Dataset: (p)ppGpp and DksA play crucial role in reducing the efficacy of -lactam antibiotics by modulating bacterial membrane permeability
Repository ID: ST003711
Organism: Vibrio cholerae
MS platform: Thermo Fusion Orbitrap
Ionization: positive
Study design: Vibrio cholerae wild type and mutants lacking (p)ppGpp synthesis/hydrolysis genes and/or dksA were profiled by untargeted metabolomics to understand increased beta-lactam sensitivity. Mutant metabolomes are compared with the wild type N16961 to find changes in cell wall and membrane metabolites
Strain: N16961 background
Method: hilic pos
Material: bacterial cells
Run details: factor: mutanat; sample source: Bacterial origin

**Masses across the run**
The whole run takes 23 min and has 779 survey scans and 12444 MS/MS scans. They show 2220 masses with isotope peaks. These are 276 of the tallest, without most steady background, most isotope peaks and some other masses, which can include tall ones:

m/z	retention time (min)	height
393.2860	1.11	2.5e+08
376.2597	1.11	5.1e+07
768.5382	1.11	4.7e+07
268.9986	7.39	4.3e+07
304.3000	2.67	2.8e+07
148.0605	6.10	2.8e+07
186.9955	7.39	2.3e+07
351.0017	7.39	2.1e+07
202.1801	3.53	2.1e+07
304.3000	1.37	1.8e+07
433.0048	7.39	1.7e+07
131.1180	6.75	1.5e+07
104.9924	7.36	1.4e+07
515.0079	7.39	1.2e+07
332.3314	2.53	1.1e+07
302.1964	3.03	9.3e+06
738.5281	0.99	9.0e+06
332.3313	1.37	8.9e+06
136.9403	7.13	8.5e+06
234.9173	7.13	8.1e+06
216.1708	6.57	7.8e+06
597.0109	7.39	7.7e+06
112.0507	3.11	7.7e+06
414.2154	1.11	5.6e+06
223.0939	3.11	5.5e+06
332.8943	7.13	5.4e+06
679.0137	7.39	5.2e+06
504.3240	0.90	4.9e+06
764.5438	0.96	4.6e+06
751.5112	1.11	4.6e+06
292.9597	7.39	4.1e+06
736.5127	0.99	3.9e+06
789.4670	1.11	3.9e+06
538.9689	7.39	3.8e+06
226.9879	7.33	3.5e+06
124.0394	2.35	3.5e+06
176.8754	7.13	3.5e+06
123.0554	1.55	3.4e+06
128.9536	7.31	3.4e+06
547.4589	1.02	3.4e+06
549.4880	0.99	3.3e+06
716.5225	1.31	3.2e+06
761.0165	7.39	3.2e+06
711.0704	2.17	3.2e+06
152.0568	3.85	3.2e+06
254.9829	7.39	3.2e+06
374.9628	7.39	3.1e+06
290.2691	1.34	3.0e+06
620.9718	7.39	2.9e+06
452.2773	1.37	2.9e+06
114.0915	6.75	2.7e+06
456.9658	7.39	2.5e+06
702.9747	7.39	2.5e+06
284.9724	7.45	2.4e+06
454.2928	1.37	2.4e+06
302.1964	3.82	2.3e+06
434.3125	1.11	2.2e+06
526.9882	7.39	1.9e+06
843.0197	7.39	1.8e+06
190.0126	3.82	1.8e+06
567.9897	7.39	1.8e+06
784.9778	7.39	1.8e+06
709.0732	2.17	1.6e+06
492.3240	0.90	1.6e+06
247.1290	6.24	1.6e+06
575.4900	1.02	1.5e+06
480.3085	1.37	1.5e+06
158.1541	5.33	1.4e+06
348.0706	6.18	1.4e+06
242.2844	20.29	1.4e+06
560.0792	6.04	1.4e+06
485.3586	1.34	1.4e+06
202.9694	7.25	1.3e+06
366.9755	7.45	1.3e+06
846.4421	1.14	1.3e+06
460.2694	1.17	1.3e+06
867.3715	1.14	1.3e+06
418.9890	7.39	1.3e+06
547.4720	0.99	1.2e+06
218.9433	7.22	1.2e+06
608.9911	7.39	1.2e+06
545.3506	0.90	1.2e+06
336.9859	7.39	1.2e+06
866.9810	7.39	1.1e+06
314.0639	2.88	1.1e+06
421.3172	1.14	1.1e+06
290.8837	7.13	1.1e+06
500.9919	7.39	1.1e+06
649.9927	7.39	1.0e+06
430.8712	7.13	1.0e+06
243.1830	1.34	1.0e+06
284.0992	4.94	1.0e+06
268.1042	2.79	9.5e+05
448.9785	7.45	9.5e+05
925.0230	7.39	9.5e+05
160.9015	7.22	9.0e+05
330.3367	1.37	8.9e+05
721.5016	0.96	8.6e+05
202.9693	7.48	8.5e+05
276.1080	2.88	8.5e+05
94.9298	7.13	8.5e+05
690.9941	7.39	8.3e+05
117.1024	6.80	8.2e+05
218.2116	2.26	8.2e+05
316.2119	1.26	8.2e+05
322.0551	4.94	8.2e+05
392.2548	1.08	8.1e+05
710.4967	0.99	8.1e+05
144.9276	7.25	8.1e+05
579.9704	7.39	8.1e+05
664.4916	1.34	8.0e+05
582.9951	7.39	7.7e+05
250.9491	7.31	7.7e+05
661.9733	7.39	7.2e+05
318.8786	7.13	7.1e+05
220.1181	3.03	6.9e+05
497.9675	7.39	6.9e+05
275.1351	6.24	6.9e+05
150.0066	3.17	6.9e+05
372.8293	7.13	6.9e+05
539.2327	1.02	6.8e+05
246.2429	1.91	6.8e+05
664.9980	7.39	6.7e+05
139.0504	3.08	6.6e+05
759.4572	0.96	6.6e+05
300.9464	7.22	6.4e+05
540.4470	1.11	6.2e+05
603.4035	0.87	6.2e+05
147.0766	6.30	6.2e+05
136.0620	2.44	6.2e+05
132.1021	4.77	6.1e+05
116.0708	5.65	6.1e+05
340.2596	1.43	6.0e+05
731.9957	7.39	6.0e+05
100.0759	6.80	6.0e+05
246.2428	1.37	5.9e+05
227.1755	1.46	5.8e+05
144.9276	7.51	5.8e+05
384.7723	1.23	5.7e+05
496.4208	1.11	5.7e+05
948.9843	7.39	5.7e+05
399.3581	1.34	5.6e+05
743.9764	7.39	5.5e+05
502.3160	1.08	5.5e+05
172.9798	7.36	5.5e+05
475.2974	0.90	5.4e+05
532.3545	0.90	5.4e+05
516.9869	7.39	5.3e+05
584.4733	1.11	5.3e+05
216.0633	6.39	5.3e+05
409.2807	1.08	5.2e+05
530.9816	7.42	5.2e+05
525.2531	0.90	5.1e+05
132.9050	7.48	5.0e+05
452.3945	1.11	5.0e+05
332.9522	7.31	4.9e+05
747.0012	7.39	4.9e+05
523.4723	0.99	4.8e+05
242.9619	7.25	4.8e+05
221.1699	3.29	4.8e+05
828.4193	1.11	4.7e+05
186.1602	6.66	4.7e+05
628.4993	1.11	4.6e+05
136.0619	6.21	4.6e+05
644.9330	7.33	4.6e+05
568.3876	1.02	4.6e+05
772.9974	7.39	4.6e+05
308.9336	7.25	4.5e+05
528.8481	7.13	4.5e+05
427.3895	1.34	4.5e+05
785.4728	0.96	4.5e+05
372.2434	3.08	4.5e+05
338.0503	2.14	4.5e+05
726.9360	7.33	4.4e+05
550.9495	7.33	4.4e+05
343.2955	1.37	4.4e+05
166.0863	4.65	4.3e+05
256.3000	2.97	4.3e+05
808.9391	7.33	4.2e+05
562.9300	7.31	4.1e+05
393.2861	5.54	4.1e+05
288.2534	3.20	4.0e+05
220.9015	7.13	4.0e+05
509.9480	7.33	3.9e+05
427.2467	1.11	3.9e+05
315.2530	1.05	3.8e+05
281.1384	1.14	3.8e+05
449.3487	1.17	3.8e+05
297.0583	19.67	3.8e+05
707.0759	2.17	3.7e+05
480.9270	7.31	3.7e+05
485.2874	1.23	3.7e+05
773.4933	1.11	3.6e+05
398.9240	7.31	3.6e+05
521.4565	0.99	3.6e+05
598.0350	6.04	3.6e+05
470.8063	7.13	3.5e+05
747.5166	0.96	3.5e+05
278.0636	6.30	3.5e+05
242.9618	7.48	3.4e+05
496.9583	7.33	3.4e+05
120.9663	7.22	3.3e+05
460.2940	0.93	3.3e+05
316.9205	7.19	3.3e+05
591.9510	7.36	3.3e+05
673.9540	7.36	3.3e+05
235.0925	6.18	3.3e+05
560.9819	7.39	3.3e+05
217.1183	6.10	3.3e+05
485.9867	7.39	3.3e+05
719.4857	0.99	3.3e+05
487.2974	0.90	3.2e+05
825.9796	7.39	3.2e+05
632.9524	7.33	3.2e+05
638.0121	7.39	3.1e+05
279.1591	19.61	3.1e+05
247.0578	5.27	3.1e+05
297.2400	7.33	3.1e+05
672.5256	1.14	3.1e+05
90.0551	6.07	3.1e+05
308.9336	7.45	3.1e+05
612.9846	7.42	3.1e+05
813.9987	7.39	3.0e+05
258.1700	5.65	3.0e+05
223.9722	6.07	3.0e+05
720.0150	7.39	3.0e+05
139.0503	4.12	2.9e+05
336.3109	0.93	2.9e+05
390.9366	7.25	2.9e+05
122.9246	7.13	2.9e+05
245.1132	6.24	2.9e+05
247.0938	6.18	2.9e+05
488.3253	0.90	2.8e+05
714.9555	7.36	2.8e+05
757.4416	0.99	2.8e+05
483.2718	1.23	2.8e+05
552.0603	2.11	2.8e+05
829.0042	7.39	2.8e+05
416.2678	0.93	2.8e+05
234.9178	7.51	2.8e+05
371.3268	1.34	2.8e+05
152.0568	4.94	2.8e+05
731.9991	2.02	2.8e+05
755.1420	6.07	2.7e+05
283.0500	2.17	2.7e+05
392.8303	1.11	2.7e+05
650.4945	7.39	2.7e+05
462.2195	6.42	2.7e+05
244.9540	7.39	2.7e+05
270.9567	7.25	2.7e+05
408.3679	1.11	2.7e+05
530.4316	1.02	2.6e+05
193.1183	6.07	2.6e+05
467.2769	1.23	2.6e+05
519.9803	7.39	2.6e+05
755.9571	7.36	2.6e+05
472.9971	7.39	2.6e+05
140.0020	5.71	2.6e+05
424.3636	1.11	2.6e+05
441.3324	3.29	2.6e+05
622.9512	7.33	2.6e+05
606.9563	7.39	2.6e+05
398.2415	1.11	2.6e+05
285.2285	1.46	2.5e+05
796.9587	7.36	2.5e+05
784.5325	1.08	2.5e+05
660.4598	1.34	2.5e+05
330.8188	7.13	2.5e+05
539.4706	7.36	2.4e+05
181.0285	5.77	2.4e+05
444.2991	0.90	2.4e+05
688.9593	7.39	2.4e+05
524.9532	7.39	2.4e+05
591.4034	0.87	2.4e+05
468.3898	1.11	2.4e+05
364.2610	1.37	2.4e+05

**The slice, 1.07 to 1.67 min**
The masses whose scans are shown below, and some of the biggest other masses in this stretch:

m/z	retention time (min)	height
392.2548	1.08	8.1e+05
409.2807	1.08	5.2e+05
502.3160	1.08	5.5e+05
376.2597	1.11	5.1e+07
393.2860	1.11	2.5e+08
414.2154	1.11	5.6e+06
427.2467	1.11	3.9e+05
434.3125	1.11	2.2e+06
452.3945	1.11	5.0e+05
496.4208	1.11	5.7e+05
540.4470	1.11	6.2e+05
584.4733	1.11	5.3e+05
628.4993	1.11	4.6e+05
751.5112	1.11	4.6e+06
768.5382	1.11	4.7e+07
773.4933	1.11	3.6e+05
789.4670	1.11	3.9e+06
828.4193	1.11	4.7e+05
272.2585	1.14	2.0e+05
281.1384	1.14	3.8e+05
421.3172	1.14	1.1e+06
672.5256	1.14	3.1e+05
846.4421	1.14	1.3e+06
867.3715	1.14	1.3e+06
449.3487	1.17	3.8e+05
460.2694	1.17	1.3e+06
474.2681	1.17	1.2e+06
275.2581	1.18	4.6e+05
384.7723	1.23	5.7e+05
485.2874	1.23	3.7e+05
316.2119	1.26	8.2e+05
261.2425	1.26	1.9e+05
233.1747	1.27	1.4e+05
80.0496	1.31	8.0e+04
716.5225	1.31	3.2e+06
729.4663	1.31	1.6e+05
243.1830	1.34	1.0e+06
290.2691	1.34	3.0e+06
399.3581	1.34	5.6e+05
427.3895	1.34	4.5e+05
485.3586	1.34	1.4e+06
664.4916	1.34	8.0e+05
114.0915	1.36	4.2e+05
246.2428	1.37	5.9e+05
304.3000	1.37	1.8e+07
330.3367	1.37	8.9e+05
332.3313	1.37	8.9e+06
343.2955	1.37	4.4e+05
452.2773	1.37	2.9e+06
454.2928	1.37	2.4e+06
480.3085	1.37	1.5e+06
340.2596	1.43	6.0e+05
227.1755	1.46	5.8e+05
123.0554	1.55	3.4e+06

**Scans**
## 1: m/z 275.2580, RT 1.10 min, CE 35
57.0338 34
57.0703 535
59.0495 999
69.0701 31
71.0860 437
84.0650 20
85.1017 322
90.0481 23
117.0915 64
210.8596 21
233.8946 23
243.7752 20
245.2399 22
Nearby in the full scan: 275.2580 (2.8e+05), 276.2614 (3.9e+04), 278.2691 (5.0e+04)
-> Ion C16H35O3+, likely [M+H]+ of C16H34O3; structure open. Estimated probability 0.98.
Chance of each structure for C16H34O3 [M+H]+: 1-(1-decoxypropan-2-yloxy)propan-2-ol, CCCCCCCCCCOCC(C)OCC(C)O: 0.11 | CC(C)CCCC(C)CCOCC(C)OCC(C)O (in silico): 0.08 | not listed: 0.81
Fragment ions: m/z 117.0915 C6H13O2+ | m/z 85.1017 C6H13+ | m/z 71.0860 C5H11+ | m/z 59.0495 C3H7O+ | m/z 57.0703 C4H9+

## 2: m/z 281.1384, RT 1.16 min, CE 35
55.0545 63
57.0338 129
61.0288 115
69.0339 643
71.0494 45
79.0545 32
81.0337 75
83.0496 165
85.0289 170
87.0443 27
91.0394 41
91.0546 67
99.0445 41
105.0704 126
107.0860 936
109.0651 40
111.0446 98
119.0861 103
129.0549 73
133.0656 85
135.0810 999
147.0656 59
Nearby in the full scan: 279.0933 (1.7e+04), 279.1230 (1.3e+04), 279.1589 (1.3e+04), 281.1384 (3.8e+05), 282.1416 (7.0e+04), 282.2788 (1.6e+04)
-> Composition C15H21O5+; not identified further. Estimated probability 1.00.
Chance of each structure for C15H22O6 [M+H-H2O]+: Cc1ccc(C2OC(CO)C(O)C(C(O)CO)O2)cc1C: 0.27 | Cc1ccc(C2OCC(O)C(C(O)C(O)CO)O2)cc1C: 0.09 | Cc1ccc(C2OCC(O)C(C(O)C(O)CO)O2)c(C)c1: 0.07 | not listed: 0.57
Fragment ions: m/z 147.0656 C6H11O4+ | m/z 135.0810 C9H11O+ | m/z 133.0656 C9H9O+ | m/z 129.0549 C6H9O3+ | m/z 119.0861 C9H11+ | m/z 111.0446 C6H7O2+ | m/z 109.0651 C7H9O+ | m/z 107.0860 C8H11+ | m/z 105.0704 C8H9+ | m/z 99.0445 C5H7O2+ | m/z 91.0546 C7H7+ | m/z 91.0394 C3H7O3+ | m/z 85.0289 C4H5O2+ | m/z 83.0496 C5H7O+ | m/z 81.0337 C5H5O+ | m/z 71.0494 C4H7O+ | m/z 69.0339 C4H5O+ | m/z 61.0288 C2H5O2+ | m/z 57.0338 C3H5O+ | m/z 55.0545 C4H7+

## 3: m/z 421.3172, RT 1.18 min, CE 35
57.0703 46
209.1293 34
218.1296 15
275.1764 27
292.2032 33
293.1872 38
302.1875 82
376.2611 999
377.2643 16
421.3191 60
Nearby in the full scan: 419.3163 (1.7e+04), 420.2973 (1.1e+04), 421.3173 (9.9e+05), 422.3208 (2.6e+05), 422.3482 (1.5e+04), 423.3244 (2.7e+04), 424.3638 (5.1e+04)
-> Losses from the precursor: C2H7N to 376.2611. Formula candidates: C23H41N4O3+, score 0.78. If right, neutral C23H40N4O3, [M+H]+. Under C23H41N4O3+: assigned ions: 376.2611 C21H34N3O3+, 57.0703 C4H9+. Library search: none.

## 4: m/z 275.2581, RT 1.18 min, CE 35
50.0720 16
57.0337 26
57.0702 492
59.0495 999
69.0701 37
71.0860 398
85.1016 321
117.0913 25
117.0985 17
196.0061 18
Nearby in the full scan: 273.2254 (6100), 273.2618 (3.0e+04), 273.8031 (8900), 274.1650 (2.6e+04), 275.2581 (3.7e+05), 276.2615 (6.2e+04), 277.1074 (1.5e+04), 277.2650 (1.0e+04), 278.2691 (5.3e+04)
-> Ion C16H35O3+, likely [M+H]+ of C16H34O3; structure open. Estimated probability 0.99.
Chance of each structure for C16H34O3 [M+H]+: 1-(1-decoxypropan-2-yloxy)propan-2-ol, CCCCCCCCCCOCC(C)OCC(C)O: 0.11 | CC(C)CCCC(C)CCOCC(C)OCC(C)O (in silico): 0.08 | not listed: 0.81
Fragment ions: m/z 85.1016 C6H13+ | m/z 71.0860 C5H11+ | m/z 59.0495 C3H7O+ | m/z 57.0702 C4H9+

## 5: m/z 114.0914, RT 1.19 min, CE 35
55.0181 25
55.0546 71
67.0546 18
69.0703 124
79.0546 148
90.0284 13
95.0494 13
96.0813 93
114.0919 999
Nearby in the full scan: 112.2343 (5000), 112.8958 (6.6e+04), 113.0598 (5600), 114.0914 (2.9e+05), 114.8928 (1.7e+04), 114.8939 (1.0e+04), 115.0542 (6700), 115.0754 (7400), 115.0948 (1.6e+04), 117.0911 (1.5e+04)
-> Composition C6H12NO+; not identified further. Estimated probability 1.00.
Fragment ions: m/z 114.0919 C6H12NO+ precursor | m/z 96.0813 C6H10N+ (H2O lost) | m/z 79.0546 C6H7+ (H2O + NH3 lost) | m/z 69.0703 C5H9+ (CH3NO lost) | m/z 67.0546 C5H7+ (CH5NO lost) | m/z 55.0546 C4H7+ (C2H5NO lost) | m/z 55.0181 C3H3O+ (C3H9N lost)

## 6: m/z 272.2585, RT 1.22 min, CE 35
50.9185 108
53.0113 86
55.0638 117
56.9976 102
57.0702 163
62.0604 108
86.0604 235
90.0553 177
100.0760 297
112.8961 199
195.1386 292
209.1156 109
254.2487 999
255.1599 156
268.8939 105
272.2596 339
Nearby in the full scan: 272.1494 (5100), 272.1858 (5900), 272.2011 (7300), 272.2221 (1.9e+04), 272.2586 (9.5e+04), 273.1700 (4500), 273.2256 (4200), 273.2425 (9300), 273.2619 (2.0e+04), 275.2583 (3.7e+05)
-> Composition C16H34NO2+; not identified further. Estimated probability 0.99.
Fragment ions: m/z 272.2596 C16H34NO2+ precursor | m/z 254.2487 C16H32NO+ (H2O lost) | m/z 100.0760 C5H10NO+ | m/z 90.0553 C3H8NO2+ | m/z 86.0604 C4H8NO+ | m/z 62.0604 C2H8NO+ | m/z 57.0702 C4H9+ | m/z 56.9976 C2HO2+

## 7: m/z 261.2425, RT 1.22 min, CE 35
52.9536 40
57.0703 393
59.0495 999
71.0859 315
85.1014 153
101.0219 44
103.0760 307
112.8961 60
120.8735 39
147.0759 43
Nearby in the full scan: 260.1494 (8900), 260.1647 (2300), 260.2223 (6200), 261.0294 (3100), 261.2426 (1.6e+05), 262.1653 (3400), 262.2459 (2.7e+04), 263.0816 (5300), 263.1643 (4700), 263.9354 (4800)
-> Ion C15H33O3+, likely [M+H]+ of C15H32O3; structure open. Estimated probability 0.97. Likely class: Organooxygen compounds.
Chance of each structure for C15H32O3 [M+H]+: 1-[2-(2-methoxyethoxy)ethoxy]decane, CCCCCCCCCCOCCOCCOC: 0.45 | not listed: 0.55
Fragment ions: m/z 103.0760 C5H11O2+ | m/z 85.1014 C6H13+ | m/z 71.0859 C5H11+ | m/z 59.0495 C3H7O+ | m/z 57.0703 C4H9+

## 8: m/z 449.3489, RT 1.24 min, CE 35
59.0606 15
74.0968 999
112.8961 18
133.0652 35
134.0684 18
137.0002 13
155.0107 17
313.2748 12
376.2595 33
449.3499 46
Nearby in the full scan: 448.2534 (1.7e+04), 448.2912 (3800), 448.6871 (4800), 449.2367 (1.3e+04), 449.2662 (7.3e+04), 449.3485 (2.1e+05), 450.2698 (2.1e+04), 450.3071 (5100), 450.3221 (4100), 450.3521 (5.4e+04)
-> Formula candidates: C25H45N4O3+, score 0.72. If right, neutral C25H44N4O3, [M+H]+. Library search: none.

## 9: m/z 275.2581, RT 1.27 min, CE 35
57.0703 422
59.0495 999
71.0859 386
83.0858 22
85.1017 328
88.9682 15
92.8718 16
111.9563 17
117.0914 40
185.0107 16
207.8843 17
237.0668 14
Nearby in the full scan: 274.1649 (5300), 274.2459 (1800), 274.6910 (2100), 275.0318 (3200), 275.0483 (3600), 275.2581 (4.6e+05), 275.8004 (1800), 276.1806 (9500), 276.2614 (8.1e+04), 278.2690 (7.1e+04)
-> Ion C16H35O3+, likely [M+H]+ of C16H34O3; structure open. Estimated probability 0.99.
Chance of each structure for C16H34O3 [M+H]+: 1-(1-decoxypropan-2-yloxy)propan-2-ol, CCCCCCCCCCOCC(C)OCC(C)O: 0.11 | CC(C)CCCC(C)CCOCC(C)OCC(C)O (in silico): 0.08 | not listed: 0.81
Fragment ions: m/z 117.0914 C6H13O2+ | m/z 85.1017 C6H13+ | m/z 71.0859 C5H11+ | m/z 59.0495 C3H7O+ | m/z 57.0703 C4H9+

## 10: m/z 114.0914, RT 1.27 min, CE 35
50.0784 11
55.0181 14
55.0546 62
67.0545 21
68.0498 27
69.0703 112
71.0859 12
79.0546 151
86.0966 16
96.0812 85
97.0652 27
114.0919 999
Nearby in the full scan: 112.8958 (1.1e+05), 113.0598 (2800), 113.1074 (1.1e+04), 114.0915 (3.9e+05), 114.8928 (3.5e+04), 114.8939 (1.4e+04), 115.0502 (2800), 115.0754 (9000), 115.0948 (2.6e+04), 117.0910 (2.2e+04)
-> Composition C6H12NO+; not identified further. Estimated probability 1.00.
Fragment ions: m/z 114.0919 C6H12NO+ precursor | m/z 97.0652 C6H9O+ (NH3 lost) | m/z 96.0812 C6H10N+ (H2O lost) | m/z 86.0966 C5H12N+ (CO lost) | m/z 79.0546 C6H7+ (H2O + NH3 lost) | m/z 71.0859 C5H11+ (HNCO lost) | m/z 69.0703 C5H9+ (CH3NO lost) | m/z 68.0498 C4H6N+ (C2H6O lost) | m/z 67.0545 C5H7+ (CH5NO lost) | m/z 55.0546 C4H7+ (C2H5NO lost) | m/z 55.0181 C3H3O+ (C3H9N lost)

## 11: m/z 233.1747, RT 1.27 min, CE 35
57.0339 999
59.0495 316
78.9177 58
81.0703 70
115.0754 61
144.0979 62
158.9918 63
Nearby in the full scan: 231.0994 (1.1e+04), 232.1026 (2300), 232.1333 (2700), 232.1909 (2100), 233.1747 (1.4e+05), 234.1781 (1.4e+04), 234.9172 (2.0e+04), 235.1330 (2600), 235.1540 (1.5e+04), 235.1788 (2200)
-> Composition C12H25O4+; not identified further. Estimated probability 0.98.
Chance of each structure: C=CCOCC(C)OCC(C)OCC(C)O as [M+H]+: 0.05 | Tetrapropylene glycol, CC(O)COC(C)COC(C)COC(C)CO as [M+H-H2O]+: 0.05 | not listed: 0.90
Fragment ions: m/z 115.0754 C6H11O2+ | m/z 81.0703 C6H9+ | m/z 59.0495 C3H7O+ | m/z 57.0339 C3H5O+

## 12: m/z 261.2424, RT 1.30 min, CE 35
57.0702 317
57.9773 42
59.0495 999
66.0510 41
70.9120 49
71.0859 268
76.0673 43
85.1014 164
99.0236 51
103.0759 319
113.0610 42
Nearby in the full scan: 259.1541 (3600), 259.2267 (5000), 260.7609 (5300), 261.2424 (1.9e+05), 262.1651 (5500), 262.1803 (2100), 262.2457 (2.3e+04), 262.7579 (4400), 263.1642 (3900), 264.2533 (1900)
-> Ion C15H33O3+, likely [M+H]+ of C15H32O3; structure open. Estimated probability 0.96. Likely class: Organooxygen compounds.
Chance of each structure for C15H32O3 [M+H]+: 1-[2-(2-methoxyethoxy)ethoxy]decane, CCCCCCCCCCOCCOCCOC: 0.45 | not listed: 0.55
Fragment ions: m/z 103.0759 C5H11O2+ | m/z 85.1014 C6H13+ | m/z 71.0859 C5H11+ | m/z 59.0495 C3H7O+ | m/z 57.0702 C4H9+

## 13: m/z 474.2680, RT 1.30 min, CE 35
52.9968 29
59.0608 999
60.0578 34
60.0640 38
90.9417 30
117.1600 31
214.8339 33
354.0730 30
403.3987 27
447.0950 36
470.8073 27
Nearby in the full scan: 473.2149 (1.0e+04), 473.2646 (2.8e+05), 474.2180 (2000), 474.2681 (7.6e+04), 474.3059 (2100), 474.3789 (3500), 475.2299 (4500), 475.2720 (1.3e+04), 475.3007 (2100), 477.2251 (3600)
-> Formula candidates: C18H40N3O11+, score 0.21. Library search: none.

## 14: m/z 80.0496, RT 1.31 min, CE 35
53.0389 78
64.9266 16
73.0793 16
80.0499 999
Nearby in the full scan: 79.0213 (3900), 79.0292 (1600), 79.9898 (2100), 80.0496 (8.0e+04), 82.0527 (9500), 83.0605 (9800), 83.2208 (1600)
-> Composition C5H6N+; not identified further. Estimated probability 1.00.
Fragment ions: m/z 80.0499 C5H6N+ precursor | m/z 53.0389 C4H5+ (HCN lost)

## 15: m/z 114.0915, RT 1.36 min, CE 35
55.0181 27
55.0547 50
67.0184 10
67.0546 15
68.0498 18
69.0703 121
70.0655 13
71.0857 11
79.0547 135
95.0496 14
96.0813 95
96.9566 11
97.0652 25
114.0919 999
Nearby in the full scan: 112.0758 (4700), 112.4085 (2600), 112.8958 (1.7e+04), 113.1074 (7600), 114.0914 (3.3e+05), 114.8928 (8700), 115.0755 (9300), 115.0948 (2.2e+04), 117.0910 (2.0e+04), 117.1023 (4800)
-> Composition C6H12NO+; not identified further. Estimated probability 1.00.
Fragment ions: m/z 114.0919 C6H12NO+ precursor | m/z 97.0652 C6H9O+ (NH3 lost) | m/z 96.0813 C6H10N+ (H2O lost) | m/z 79.0547 C6H7+ (H2O + NH3 lost) | m/z 71.0857 C5H11+ (HNCO lost) | m/z 70.0655 C4H8N+ (C2H4O lost) | m/z 69.0703 C5H9+ (CH3NO lost) | m/z 68.0498 C4H6N+ (C2H6O lost) | m/z 67.0546 C5H7+ (CH5NO lost) | m/z 55.0547 C4H7+ (C2H5NO lost) | m/z 55.0181 C3H3O+ (C3H9N lost)

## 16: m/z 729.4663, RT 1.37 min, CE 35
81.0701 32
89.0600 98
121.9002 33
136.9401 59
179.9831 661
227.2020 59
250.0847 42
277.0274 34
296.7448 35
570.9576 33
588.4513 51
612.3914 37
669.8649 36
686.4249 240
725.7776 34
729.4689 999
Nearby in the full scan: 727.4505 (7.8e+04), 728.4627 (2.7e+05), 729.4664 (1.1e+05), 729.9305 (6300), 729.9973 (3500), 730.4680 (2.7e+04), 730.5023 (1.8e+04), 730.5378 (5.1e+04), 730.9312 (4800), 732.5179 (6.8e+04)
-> Formula candidates: C34H70N2O12P+, score 0.48. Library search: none.

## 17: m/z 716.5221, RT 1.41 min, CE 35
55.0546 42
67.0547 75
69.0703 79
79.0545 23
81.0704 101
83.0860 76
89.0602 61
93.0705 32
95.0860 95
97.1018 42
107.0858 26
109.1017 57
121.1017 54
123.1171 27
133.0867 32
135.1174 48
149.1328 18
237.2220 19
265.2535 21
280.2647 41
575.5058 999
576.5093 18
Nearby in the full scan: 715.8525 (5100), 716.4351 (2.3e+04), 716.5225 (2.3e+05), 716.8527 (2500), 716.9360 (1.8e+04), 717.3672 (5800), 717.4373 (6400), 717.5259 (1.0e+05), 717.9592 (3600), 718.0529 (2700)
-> phosphatidylethanolamine; PE 34:2; C39H74NO8P; [M+H]+.
Fragment ions: m/z 575.5058 C37H67O4+ | m/z 280.2647 C18H34NO+ | m/z 135.1174 C10H15+ | m/z 121.1017 C9H13+ | m/z 109.1017 C8H13+ | m/z 97.1018 C7H13+ | m/z 95.0860 C7H11+ | m/z 83.0860 C6H11+ | m/z 81.0704 C6H9+ | m/z 69.0703 C5H9+ | m/z 67.0547 C5H7+ | m/z 55.0546 C4H7+

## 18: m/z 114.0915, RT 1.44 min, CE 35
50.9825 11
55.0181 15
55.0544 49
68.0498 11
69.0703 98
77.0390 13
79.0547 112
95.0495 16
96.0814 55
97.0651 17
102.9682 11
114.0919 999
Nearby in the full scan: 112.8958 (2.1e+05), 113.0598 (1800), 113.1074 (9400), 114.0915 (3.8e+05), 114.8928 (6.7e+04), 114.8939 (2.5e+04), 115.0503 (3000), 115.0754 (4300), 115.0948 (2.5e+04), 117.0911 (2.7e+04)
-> Composition C6H12NO+; not identified further. Estimated probability 1.00.
Fragment ions: m/z 114.0919 C6H12NO+ precursor | m/z 97.0651 C6H9O+ (NH3 lost) | m/z 96.0814 C6H10N+ (H2O lost) | m/z 79.0547 C6H7+ (H2O + NH3 lost) | m/z 69.0703 C5H9+ (CH3NO lost) | m/z 68.0498 C4H6N+ (C2H6O lost) | m/z 55.0544 C4H7+ (C2H5NO lost) | m/z 55.0181 C3H3O+ (C3H9N lost)

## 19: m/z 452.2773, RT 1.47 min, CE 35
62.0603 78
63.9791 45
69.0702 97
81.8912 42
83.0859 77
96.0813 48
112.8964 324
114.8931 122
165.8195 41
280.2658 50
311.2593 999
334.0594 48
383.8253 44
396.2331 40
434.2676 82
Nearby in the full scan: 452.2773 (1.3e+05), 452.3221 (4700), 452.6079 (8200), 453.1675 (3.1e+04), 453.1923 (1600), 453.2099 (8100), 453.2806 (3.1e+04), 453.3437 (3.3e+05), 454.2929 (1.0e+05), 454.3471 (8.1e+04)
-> lysophosphatidylethanolamine; LPE 16:1; C21H42NO7P; [M+H]+.
Fragment ions: m/z 434.2676 C21H41NO6P+ (H2O lost) | m/z 311.2593 C19H35O3+ | m/z 280.2658 C18H34NO+ | m/z 96.0813 C6H10N+ | m/z 83.0859 C6H11+ | m/z 69.0702 C5H9+ | m/z 62.0603 C2H8NO+

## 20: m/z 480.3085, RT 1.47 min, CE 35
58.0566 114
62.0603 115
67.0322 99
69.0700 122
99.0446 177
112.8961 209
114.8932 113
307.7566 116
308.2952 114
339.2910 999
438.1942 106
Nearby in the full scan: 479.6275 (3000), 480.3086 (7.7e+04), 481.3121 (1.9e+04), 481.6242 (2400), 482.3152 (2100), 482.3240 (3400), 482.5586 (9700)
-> Lipid: LPE 18:1 (C23H46NO7P, [M+H]+).
Fragment ions: m/z 339.2910 C21H39O3+ | m/z 308.2952 C20H38NO+ | m/z 99.0446 C5H7O2+ | m/z 69.0700 C5H9+ | m/z 62.0603 C2H8NO+

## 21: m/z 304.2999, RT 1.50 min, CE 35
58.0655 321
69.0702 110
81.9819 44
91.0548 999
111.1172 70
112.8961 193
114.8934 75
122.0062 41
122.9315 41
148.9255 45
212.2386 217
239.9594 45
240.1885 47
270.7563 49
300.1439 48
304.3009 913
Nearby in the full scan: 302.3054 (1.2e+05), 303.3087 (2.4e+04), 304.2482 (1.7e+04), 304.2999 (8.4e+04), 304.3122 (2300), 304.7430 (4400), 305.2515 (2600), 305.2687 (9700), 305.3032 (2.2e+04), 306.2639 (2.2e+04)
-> Benzododecinium, CCCCCCCCCCCC[N+](C)(C)Cc1ccccc1 or a close isomer (C21H38N, [M]+). Estimated probability 0.93. Likely class: Benzene and substituted derivatives.
Fragment ions: m/z 304.3009 C21H38N+ precursor | m/z 212.2386 C14H30N+ (C7H8 lost) | m/z 111.1172 C8H15+ | m/z 91.0548 C7H7+ | m/z 69.0702 C5H9+ | m/z 58.0655 C3H8N+

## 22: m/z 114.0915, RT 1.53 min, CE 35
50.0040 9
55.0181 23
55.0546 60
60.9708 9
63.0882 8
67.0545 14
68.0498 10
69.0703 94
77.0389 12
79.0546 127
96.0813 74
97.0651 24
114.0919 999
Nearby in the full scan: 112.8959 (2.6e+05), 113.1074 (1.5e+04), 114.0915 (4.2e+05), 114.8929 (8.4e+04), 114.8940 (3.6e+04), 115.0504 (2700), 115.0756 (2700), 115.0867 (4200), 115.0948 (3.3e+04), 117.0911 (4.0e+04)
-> Composition C6H12NO+; not identified further. Estimated probability 1.00.
Fragment ions: m/z 114.0919 C6H12NO+ precursor | m/z 97.0651 C6H9O+ (NH3 lost) | m/z 96.0813 C6H10N+ (H2O lost) | m/z 79.0546 C6H7+ (H2O + NH3 lost) | m/z 69.0703 C5H9+ (CH3NO lost) | m/z 68.0498 C4H6N+ (C2H6O lost) | m/z 67.0545 C5H7+ (CH5NO lost) | m/z 55.0546 C4H7+ (C2H5NO lost) | m/z 55.0181 C3H3O+ (C3H9N lost)

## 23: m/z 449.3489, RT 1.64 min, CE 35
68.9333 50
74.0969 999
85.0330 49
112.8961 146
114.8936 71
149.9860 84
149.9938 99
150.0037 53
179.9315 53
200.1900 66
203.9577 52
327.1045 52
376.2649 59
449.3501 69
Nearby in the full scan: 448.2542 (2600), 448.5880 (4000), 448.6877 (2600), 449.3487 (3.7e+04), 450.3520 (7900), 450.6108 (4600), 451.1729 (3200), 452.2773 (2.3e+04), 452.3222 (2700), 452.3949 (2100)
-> Formula candidates: C25H45N4O3+, score 0.19. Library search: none.

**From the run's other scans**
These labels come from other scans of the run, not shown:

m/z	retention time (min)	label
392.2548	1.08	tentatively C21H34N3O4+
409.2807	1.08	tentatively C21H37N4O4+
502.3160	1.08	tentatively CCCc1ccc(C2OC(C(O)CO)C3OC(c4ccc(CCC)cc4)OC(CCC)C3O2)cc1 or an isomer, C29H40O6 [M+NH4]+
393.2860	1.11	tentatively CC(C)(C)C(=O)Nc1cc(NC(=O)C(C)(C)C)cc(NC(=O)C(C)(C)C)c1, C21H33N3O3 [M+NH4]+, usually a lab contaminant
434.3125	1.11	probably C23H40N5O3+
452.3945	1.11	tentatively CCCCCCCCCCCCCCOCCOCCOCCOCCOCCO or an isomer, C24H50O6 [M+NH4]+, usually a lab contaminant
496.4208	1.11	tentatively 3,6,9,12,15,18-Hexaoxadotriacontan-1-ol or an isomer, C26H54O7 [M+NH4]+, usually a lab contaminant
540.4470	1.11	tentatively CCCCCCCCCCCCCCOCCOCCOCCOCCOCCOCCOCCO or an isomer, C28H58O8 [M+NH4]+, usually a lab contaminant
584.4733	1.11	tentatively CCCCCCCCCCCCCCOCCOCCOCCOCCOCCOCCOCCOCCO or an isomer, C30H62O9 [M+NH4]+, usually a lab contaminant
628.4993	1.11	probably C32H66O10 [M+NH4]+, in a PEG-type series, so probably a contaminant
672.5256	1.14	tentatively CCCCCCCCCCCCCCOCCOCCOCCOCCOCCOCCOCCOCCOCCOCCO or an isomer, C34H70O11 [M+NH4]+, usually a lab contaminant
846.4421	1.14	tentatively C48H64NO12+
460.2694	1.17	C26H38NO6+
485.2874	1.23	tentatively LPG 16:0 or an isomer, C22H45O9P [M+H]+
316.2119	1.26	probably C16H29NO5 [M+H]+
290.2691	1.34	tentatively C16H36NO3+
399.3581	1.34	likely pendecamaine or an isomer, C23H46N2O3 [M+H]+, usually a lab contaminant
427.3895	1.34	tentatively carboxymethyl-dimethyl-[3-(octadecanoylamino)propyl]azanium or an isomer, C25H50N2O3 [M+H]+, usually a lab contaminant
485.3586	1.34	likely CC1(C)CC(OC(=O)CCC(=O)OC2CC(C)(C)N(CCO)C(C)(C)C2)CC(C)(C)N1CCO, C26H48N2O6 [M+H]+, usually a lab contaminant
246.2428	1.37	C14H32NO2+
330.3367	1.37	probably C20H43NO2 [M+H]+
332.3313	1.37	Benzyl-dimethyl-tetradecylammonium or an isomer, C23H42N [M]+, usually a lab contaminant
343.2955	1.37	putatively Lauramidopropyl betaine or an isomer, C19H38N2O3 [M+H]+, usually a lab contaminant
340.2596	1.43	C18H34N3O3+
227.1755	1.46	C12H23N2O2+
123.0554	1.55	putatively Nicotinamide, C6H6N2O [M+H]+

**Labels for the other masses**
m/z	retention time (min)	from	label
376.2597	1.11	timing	probably [M+H]+ of the molecule that gives 393.2860 (C21H33N3O3), usually a lab contaminant
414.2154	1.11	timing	probably [M+K]+ of the molecule that gives 393.2860 (C21H33N3O3), usually a lab contaminant
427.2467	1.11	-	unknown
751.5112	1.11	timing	probably [2M+H]+ of the molecule that gives 393.2860 (C21H33N3O3), usually a lab contaminant
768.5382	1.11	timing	probably [2M+NH4]+ of the molecule that gives 393.2860 (C21H33N3O3), usually a lab contaminant
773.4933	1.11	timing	probably [2M+Na]+ of the molecule that gives 393.2860 (C21H33N3O3), usually a lab contaminant
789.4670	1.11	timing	probably [2M+K]+ of the molecule that gives 393.2860 (C21H33N3O3), usually a lab contaminant
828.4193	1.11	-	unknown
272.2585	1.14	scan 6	C16H34NO2+
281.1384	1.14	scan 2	C15H21O5+
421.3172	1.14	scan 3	unknown
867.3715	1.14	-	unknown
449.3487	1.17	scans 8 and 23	unknown
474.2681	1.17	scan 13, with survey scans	probably an isotope peak of 473.2647
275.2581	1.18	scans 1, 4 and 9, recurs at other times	probably C16H34O3 [M+H]+ (perhaps background, or a peak's tail)
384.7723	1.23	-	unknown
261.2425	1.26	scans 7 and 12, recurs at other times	probably C15H32O3 [M+H]+ (perhaps background, or a peak's tail)
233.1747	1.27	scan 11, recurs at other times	C12H25O4+ (perhaps background, or a peak's tail)
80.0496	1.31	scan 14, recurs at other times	C5H6N+ (perhaps background, or a peak's tail)
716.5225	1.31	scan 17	PE 34:2, C39H74NO8P [M+H]+
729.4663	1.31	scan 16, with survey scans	probably an isotope peak of 728.4628
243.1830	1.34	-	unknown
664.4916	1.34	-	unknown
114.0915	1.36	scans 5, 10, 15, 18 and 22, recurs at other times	C6H12NO+ (perhaps background, or a peak's tail)
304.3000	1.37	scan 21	Benzododecinium or an isomer, C21H38N [M]+, usually a lab contaminant
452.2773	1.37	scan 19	LPE 16:1, C21H42NO7P [M+H]+
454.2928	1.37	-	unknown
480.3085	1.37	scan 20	LPE 18:1, C23H46NO7P [M+H]+

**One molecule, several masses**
- At 1.11 min, 7 masses probably come from one molecule, tentatively CC(C)(C)C(=O)Nc1cc(NC(=O)C(C)(C)C)cc(NC(=O)C(C)(C)C)c1 (C21H33N3O3), usually a lab contaminant: 393.2860 [M+NH4]+, 376.2597 [M+H]+, 414.2154 [M+K]+, 751.5112 [2M+H]+, 773.4933 [2M+Na]+, 768.5382 [2M+NH4]+ and 789.4670 [2M+K]+.